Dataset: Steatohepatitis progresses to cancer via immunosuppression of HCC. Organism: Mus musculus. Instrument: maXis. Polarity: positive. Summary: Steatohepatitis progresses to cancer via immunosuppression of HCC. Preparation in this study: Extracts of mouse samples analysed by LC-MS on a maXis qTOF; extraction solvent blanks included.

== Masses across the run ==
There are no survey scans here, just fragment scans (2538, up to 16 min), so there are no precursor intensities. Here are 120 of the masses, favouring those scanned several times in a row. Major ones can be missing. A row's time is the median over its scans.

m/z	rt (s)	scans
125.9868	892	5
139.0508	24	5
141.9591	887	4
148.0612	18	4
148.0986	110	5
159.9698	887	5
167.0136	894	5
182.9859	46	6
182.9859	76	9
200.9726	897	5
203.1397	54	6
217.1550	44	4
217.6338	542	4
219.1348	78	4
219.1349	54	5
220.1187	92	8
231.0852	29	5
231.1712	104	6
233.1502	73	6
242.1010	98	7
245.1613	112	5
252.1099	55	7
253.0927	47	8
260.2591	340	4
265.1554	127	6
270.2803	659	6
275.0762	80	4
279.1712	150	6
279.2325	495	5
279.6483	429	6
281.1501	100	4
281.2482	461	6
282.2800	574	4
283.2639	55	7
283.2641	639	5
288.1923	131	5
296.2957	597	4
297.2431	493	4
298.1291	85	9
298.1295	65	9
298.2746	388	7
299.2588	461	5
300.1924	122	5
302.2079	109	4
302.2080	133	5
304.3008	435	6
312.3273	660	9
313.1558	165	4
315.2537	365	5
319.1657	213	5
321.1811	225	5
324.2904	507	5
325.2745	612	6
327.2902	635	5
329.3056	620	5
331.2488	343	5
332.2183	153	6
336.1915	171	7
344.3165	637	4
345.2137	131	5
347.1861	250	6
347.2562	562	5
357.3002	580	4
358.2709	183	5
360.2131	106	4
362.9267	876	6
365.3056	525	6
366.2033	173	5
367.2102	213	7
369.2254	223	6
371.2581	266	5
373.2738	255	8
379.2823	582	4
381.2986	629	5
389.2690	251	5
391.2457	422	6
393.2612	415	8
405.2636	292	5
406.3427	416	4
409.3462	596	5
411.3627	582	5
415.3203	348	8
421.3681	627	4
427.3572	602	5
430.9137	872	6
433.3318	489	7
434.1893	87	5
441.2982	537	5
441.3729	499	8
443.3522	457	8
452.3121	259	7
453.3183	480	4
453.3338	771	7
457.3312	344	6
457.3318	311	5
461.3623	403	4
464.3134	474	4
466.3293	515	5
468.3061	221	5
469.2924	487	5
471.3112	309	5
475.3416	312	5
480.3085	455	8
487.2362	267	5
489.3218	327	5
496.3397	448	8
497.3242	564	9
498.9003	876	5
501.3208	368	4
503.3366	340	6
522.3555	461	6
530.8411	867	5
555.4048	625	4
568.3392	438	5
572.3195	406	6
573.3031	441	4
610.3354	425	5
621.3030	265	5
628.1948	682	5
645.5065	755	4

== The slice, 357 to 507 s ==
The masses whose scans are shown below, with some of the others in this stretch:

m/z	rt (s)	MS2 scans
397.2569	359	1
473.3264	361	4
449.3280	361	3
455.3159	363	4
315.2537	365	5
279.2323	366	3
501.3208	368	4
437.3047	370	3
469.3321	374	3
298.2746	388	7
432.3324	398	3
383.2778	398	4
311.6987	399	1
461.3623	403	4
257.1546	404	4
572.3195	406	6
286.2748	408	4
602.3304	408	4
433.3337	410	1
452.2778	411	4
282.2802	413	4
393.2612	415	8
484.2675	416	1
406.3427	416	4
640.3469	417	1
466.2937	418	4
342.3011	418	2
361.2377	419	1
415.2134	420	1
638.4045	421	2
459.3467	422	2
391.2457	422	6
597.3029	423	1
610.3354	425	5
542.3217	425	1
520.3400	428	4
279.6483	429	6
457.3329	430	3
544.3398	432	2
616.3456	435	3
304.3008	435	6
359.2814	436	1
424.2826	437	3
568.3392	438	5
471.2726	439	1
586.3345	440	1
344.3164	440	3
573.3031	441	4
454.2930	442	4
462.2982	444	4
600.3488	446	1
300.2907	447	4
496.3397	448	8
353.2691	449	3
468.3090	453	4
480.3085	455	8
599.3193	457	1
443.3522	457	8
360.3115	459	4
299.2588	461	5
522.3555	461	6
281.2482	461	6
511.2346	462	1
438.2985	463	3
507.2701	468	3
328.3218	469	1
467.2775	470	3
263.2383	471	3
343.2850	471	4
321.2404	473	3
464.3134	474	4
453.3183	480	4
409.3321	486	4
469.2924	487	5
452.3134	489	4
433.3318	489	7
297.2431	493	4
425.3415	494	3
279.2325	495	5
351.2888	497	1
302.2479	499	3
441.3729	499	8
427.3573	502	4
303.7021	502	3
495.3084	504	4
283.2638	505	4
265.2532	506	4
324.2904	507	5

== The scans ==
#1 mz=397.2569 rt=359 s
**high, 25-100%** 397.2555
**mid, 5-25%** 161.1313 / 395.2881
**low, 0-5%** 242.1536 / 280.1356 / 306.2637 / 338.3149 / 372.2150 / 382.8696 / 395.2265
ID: Unassigned.

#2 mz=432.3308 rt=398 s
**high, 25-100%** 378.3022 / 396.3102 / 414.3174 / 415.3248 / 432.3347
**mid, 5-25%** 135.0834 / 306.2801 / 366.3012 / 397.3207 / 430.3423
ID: Precursor loses 2 H2O to 396.3102, 3 H2O to 378.3022.

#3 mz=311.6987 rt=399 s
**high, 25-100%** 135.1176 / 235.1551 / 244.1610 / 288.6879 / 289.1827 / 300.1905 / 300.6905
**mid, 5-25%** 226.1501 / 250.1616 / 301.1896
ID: No annotation.

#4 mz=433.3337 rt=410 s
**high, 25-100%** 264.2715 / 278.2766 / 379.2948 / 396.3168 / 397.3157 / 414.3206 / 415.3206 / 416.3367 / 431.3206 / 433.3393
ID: Tentative composition C27H45O4+. A better scan would help confirm this. Some main peaks are unassigned, so the spectrum may be mixed.

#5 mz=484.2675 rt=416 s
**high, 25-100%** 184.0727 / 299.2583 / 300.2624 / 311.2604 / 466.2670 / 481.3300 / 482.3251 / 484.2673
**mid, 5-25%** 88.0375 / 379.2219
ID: A weak lead: LPS 15:0, C21H42NO9P, [M+H]+. Confidence 0.58.
Annotated peaks: 484.2673 C21H43NO9P+ precursor | 311.2604 C19H35O3+ | 299.2583 C18H35O3+ | 184.0727 C5H15NO4P+

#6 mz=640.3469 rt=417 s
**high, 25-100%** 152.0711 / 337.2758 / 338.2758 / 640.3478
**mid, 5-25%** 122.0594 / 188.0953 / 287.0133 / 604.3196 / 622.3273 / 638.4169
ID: Tentatively CCCCCC=CCC=CCCCCCCCC(=O)OCC(O)COP(=O)(O)OCCNCC1(O)OCC(O)C(O)C1O or a related isomer (C29H54NO12P, [M+H]+). A better scan would help confirm this. Confidence 0.50.
Ranked candidates for C29H54NO12P [M+H]+: 0.36 CCCCCC=CCC=CCCCCCCCC(=O)OCC(O)COP(=O)(O)OCCNCC1(O)OCC(O)C(O)C1O | 0.22 CCCCCC=CCC=CCCCCCCCC(=O)OC(CO)COP(=O)(O)OCCNCC1(O)OCC(O)C(O)C1O | 0.05 Hexosyl LPE 18:2, CCCCCC=CCC=CCCCCCCCC(=O)OC(CO)COP(=O)(O)OCCNC1OC(CO)C(O)C(O)C1O | 0.37 none of these
Annotated peaks: 640.3478 C29H55NO12P+ precursor | 337.2758 C21H37O3+ | 152.0711 C8H10NO2+ | 122.0594 C7H8NO+

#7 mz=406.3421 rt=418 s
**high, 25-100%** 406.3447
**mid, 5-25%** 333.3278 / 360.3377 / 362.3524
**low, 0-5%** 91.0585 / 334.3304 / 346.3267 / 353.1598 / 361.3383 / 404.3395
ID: C24H44N3O2+; most likely C24H43N3O2 as [M+H]+. No structure assigned. A better scan would help confirm this. Confidence 0.71.
Annotated peaks: 406.3447 C24H44N3O2+ precursor | 362.3524 C23H44N3+ | 360.3377 C23H42N3+ | 333.3278 C22H41N2+

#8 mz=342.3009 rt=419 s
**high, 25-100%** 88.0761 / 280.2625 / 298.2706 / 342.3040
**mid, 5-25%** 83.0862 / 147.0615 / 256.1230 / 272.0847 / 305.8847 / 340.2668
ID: Tentative composition C20H40NO3+. Some main peaks are unassigned, so the spectrum may be mixed.

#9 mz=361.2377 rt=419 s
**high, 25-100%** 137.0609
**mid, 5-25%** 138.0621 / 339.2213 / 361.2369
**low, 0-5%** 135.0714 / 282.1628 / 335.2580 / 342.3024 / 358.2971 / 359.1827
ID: Tentative composition C22H33O4+. Confidence 0.83.
Annotated peaks: 361.2369 C22H33O4+ precursor | 137.0609 C8H9O2+

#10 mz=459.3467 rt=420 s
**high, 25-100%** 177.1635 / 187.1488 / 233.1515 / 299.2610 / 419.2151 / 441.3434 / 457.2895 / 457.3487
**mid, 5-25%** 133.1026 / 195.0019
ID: Tentative composition C29H47O4+. Some main peaks are unassigned, so the spectrum may be mixed.

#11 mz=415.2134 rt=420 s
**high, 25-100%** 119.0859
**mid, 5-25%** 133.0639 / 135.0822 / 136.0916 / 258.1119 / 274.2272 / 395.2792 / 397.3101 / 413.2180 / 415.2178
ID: Tentative composition C24H31O6+. A better scan would help confirm this. Confidence 0.80.
Annotated peaks: 135.0822 C9H11O+ | 133.0639 C9H9O+ | 119.0859 C9H11+

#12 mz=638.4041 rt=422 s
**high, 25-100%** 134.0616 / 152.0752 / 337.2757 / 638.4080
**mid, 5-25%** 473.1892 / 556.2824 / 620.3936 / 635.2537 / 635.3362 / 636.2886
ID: Tentative composition C38H56NO7+.

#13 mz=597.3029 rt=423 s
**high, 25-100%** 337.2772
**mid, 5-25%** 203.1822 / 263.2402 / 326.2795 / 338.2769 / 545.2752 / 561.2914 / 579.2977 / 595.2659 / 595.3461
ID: A weak lead: LPI 18:2, C27H49O12P, [M+H]+. Confidence 0.58.
Annotated peaks: 579.2977 C27H48O11P+ | 545.2752 C23H46O12P+ | 337.2772 C21H37O3+ | 263.2402 C18H31O+

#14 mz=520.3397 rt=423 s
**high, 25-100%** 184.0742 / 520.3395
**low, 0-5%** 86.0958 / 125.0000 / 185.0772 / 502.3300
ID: Probably LPC 18:2, C26H50NO7P, as [M+H]+. Confidence 0.84.
Annotated peaks: 520.3395 C26H51NO7P+ precursor | 184.0742 C5H15NO4P+ | 125.0000 C2H6O4P+

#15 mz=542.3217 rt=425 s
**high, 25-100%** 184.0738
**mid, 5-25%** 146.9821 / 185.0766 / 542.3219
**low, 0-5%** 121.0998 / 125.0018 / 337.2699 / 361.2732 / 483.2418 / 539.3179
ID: Elutes with scan 14, and the two masses fit one molecule, C26H50NO7P, as [M+H]+ there and [M+Na]+ here. So this ion is probably C26H50NNaO7P+.
Annotated peaks: 542.3219 C26H50NNaO7P+ precursor | 337.2699 C19H38NaO3+ | 146.9821 C2H5NaO4P+

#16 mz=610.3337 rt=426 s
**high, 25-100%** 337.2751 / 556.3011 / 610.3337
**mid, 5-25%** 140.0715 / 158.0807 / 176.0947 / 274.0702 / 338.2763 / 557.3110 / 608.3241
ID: Tentative composition C28H53NO11P+. Confidence 0.66.
Annotated peaks: 610.3337 C28H53NO11P+ precursor | 557.3110 C25H50O11P+ | 556.3011 C28H47NO8P+ | 337.2751 C21H37O3+ | 158.0807 C7H12NO3+ | 140.0715 C7H10NO2+

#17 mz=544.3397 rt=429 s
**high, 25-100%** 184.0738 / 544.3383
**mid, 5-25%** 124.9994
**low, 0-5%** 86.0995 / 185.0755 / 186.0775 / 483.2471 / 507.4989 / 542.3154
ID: A weak lead: LPC 20:4, C28H50NO7P, [M+H]+. Confidence 0.53.
Annotated peaks: 544.3383 C28H51NO7P+ precursor | 184.0738 C5H15NO4P+ | 124.9994 C2H6O4P+

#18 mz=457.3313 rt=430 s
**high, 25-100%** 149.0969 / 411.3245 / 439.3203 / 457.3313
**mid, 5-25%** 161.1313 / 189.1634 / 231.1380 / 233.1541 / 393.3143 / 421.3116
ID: C29H45O4+; most likely C29H44O4 as [M+H]+. No structure assigned. Confidence 0.79.
Annotated peaks: 457.3313 C29H45O4+ precursor | 439.3203 C29H43O3+ | 421.3116 C29H41O2+ | 411.3245 C28H43O2+ | 393.3143 C28H41O+ | 233.1541 C15H21O2+ | 231.1380 C15H19O2+ | 189.1634 C14H21+ | 149.0969 C10H13O+

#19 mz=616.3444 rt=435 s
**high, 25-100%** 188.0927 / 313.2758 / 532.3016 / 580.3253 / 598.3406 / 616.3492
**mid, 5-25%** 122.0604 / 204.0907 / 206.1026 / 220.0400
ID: C27H55NO12P+; most likely C27H54NO12P as [M+H]+. No structure assigned. Confidence 0.79.
Ranked candidates for C27H54NO12P [M+H]+: 0.34 CCCCCCCCCCCCCCCC(=O)OCC(O)COP(=O)(O)OCCNCC1(O)OCC(O)C(O)C1O | 0.12 CCCCCCCCCCCCCCCC(=O)OC(CO)COP(=O)(O)OCCNCC1(O)OCC(O)C(O)C1O | 0.54 none of these
Annotated peaks: 616.3492 C27H55NO12P+ precursor | 598.3406 C27H53NO11P+ | 580.3253 C27H51NO10P+ | 313.2758 C19H37O3+ | 206.1026 C8H16NO5+ | 188.0927 C8H14NO4+ | 122.0604 C7H8NO+

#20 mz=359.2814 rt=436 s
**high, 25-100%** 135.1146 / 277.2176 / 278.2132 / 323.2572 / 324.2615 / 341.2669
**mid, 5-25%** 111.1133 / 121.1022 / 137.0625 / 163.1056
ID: Tentative composition C20H39O5+. A better scan would help confirm this. Some main peaks are unassigned, so the spectrum may be mixed.

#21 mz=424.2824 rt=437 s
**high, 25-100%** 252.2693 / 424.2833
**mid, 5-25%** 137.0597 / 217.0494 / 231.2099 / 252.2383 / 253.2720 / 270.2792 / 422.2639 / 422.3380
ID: Tentative composition C20H43NO6P+. A better scan would help confirm this.

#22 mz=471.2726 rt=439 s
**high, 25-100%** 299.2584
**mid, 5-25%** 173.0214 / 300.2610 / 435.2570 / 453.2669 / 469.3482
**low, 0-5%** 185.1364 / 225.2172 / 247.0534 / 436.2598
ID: Probably LPG 15:0, C21H43O9P, as [M+H]+. Confidence 0.85.
Annotated peaks: 299.2584 C18H35O3+ | 173.0214 C3H10O6P+

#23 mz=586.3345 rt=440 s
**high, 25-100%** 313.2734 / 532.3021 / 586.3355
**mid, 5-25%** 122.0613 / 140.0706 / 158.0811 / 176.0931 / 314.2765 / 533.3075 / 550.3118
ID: C26H53NO11P+; most likely C26H52NO11P as [M+H]+. No structure assigned. Confidence 0.79. Class: Glycerophospholipids.
Annotated peaks: 586.3355 C26H53NO11P+ precursor | 550.3118 C26H49NO9P+ | 313.2734 C19H37O3+ | 176.0931 C7H14NO4+ | 158.0811 C7H12NO3+ | 140.0706 C7H10NO2+ | 122.0613 C7H8NO+

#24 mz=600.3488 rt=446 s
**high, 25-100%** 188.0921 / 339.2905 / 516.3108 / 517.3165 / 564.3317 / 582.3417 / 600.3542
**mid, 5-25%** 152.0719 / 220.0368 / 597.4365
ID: Precursor loses H2O to 582.3417, 2 H2O to 564.3317. Tentative formulas, best first: C25H56NNaO11P+ 0.76; C29H50N3O10+ 0.20. If C25H56NNaO11P+: peaks explained: 582.3417 C25H54NNaO10P+, 188.0921 C8H14NO4+, 152.0719 C8H10NO2+.

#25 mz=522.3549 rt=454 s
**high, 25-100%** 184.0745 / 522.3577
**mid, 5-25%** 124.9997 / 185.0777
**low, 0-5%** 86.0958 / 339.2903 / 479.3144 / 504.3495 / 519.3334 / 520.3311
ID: The ion is C26H53NO7P+. Confidence 1.00.
Annotated peaks: 522.3577 C26H53NO7P+ precursor | 124.9997 C2H6O4P+

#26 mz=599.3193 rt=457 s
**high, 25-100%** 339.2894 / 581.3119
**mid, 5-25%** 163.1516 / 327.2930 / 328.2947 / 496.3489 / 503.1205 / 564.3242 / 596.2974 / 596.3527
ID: A weak lead: LPI 18:1, C27H51O12P, [M+H]+. Confidence 0.58.
Annotated peaks: 581.3119 C27H50O11P+ | 339.2894 C21H39O3+ | 327.2930 C20H39O3+

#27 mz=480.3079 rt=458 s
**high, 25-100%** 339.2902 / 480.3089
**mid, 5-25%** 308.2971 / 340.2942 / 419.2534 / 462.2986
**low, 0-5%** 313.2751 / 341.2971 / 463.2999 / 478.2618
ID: Lipid: LPE 18:1 (C23H46NO7P, [M+H]+). The chain is known only by its carbons and double bonds.
Annotated peaks: 480.3089 C23H47NO7P+ precursor | 462.2986 C23H45NO6P+ | 419.2534 C21H40O6P+ | 339.2902 C21H39O3+ | 313.2751 C19H37O3+ | 308.2971 C20H38NO+

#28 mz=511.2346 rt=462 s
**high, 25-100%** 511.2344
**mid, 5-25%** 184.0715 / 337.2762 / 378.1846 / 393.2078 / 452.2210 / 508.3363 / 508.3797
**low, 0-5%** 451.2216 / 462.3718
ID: No confident match or formula.

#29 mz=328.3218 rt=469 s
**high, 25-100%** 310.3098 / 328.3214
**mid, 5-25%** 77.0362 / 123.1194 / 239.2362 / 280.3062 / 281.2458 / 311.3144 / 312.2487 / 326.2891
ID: The ion is C20H42NO2+. Confidence 0.99.
Ranked candidates for C20H41NO2 [M+H]+: 0.07 NAE 18:0, CCCCCCCCCCCCCCCCCC(=O)NCCO | 0.05 N,N-Dimethylsphingosine, CCCCCCCCCCCCCC=CC(O)C(CO)N(C)C | 0.04 6-(tetradecylamino)hexanoic acid, CCCCCCCCCCCCCCNCCCCCC(=O)O | 0.84 none of these
Annotated peaks: 328.3214 C20H42NO2+ precursor | 310.3098 C20H40NO+ | 239.2362 C16H31O+

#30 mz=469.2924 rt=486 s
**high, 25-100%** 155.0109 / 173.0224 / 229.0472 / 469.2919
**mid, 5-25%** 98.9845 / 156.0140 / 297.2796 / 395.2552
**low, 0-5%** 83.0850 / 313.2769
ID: Lipid LPG O-16:1 (C22H45O8P, [M+H]+); chains and positions are not fixed. Confidence 0.93.
Annotated peaks: 469.2919 C22H46O8P+ precursor | 395.2552 C19H40O6P+ | 297.2796 C19H37O2+ | 229.0472 C6H14O7P+ | 155.0109 C3H8O5P+ | 98.9845 H4O4P+

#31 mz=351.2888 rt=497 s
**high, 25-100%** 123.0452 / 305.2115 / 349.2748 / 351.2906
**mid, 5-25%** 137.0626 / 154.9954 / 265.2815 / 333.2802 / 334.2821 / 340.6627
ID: Tentative composition C22H39O3+. Confidence 0.83.
Annotated peaks: 351.2906 C22H39O3+ precursor | 333.2802 C22H37O2+ | 123.0452 C7H7O2+

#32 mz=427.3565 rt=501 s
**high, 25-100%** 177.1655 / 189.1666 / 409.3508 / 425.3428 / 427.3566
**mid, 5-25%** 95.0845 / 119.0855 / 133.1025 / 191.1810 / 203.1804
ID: The ion is C29H47O2+. Confidence 1.00.
Annotated peaks: 427.3566 C29H47O2+ precursor | 409.3508 C29H45O+ | 203.1804 C15H23+ | 191.1810 C14H23+ | 177.1655 C13H21+ | 133.1025 C10H13+ | 119.0855 C9H11+ | 95.0845 C7H11+

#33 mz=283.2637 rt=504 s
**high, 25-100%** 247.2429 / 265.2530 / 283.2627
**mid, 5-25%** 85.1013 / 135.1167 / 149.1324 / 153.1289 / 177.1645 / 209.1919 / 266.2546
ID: The ion is C18H35O2+. Confidence 1.00.
Annotated peaks: 283.2627 C18H35O2+ precursor | 265.2530 C18H33O+ | 247.2429 C18H31+ | 209.1919 C14H25O+ | 153.1289 C10H17O+ | 149.1324 C11H17+ | 135.1167 C10H15+ | 85.1013 C6H13+

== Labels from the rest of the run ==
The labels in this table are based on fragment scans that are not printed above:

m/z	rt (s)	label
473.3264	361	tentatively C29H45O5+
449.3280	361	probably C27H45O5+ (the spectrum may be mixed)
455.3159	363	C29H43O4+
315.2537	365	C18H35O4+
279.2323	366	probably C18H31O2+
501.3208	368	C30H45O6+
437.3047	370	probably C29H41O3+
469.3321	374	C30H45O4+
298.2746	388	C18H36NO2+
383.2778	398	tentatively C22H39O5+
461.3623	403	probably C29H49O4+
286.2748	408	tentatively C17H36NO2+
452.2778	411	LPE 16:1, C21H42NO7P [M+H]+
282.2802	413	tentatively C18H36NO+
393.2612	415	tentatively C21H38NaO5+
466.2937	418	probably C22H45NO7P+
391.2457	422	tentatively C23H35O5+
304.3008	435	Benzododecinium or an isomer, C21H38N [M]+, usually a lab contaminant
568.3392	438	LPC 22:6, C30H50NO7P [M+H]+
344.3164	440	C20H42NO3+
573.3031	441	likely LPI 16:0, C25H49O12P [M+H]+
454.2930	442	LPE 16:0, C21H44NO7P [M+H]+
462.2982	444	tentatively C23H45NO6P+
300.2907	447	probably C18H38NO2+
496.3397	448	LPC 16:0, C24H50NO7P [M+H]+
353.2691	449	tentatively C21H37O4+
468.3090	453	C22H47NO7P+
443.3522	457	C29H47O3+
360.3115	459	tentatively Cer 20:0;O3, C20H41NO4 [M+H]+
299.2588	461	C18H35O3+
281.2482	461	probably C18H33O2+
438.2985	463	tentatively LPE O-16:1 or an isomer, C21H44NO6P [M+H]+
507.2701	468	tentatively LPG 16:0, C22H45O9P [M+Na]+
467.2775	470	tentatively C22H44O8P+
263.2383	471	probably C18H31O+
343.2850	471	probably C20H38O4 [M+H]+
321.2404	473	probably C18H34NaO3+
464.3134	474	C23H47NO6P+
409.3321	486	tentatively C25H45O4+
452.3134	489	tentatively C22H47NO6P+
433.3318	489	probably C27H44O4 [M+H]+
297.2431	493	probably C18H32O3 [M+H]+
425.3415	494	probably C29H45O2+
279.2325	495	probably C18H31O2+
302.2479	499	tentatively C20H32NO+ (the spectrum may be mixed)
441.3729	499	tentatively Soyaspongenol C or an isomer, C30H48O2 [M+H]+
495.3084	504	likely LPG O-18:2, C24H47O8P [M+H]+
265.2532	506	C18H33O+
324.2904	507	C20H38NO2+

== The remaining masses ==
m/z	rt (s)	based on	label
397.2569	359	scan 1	not assigned
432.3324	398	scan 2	not assigned
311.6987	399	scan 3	not assigned
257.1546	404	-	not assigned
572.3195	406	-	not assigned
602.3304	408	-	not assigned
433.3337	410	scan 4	tentatively C27H45O4+ (the spectrum may be mixed)
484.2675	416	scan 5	tentatively LPS 15:0, C21H42NO9P [M+H]+
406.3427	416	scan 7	probably C24H43N3O2 [M+H]+
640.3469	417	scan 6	tentatively CCCCCC=CCC=CCCCCCCCC(=O)OCC(O)COP(=O)(O)OCCNCC1(O)OCC(O)C(O)C1O or an isomer, C29H54NO12P [M+H]+
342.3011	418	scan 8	tentatively C20H40NO3+ (the spectrum may be mixed)
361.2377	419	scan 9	tentatively C22H33O4+
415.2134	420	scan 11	tentatively C24H31O6+
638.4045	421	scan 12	tentatively C38H56NO7+
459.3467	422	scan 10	tentatively C29H47O4+ (the spectrum may be mixed)
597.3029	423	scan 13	tentatively LPI 18:2, C27H49O12P [M+H]+
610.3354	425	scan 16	tentatively C28H53NO11P+
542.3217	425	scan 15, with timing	probably [M+Na]+ of the molecule that gives 520.3400 (likely LPC 18:2)
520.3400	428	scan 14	likely LPC 18:2, C26H50NO7P [M+H]+
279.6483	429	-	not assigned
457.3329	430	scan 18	probably C29H44O4 [M+H]+
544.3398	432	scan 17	tentatively LPC 20:4, C28H50NO7P [M+H]+
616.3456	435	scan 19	probably C27H54NO12P [M+H]+
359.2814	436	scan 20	tentatively C20H39O5+ (the spectrum may be mixed)
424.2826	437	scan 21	tentatively C20H43NO6P+
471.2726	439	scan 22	likely LPG 15:0, C21H43O9P [M+H]+
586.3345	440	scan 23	probably C26H52NO11P [M+H]+
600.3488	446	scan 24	not assigned
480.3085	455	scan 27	LPE 18:1, C23H46NO7P [M+H]+
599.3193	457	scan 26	tentatively LPI 18:1, C27H51O12P [M+H]+
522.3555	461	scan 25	C26H53NO7P+
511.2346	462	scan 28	not assigned
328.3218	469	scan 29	C20H42NO2+
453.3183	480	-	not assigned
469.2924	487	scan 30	LPG O-16:1, C22H45O8P [M+H]+
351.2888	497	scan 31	tentatively C22H39O3+
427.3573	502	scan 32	C29H47O2+
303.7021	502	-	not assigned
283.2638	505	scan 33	C18H35O2+

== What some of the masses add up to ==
- At 428 s, 2 masses probably come from one molecule, likely LPC 18:2 (C26H50NO7P): 520.3400 [M+H]+ and 542.3217 [M+Na]+.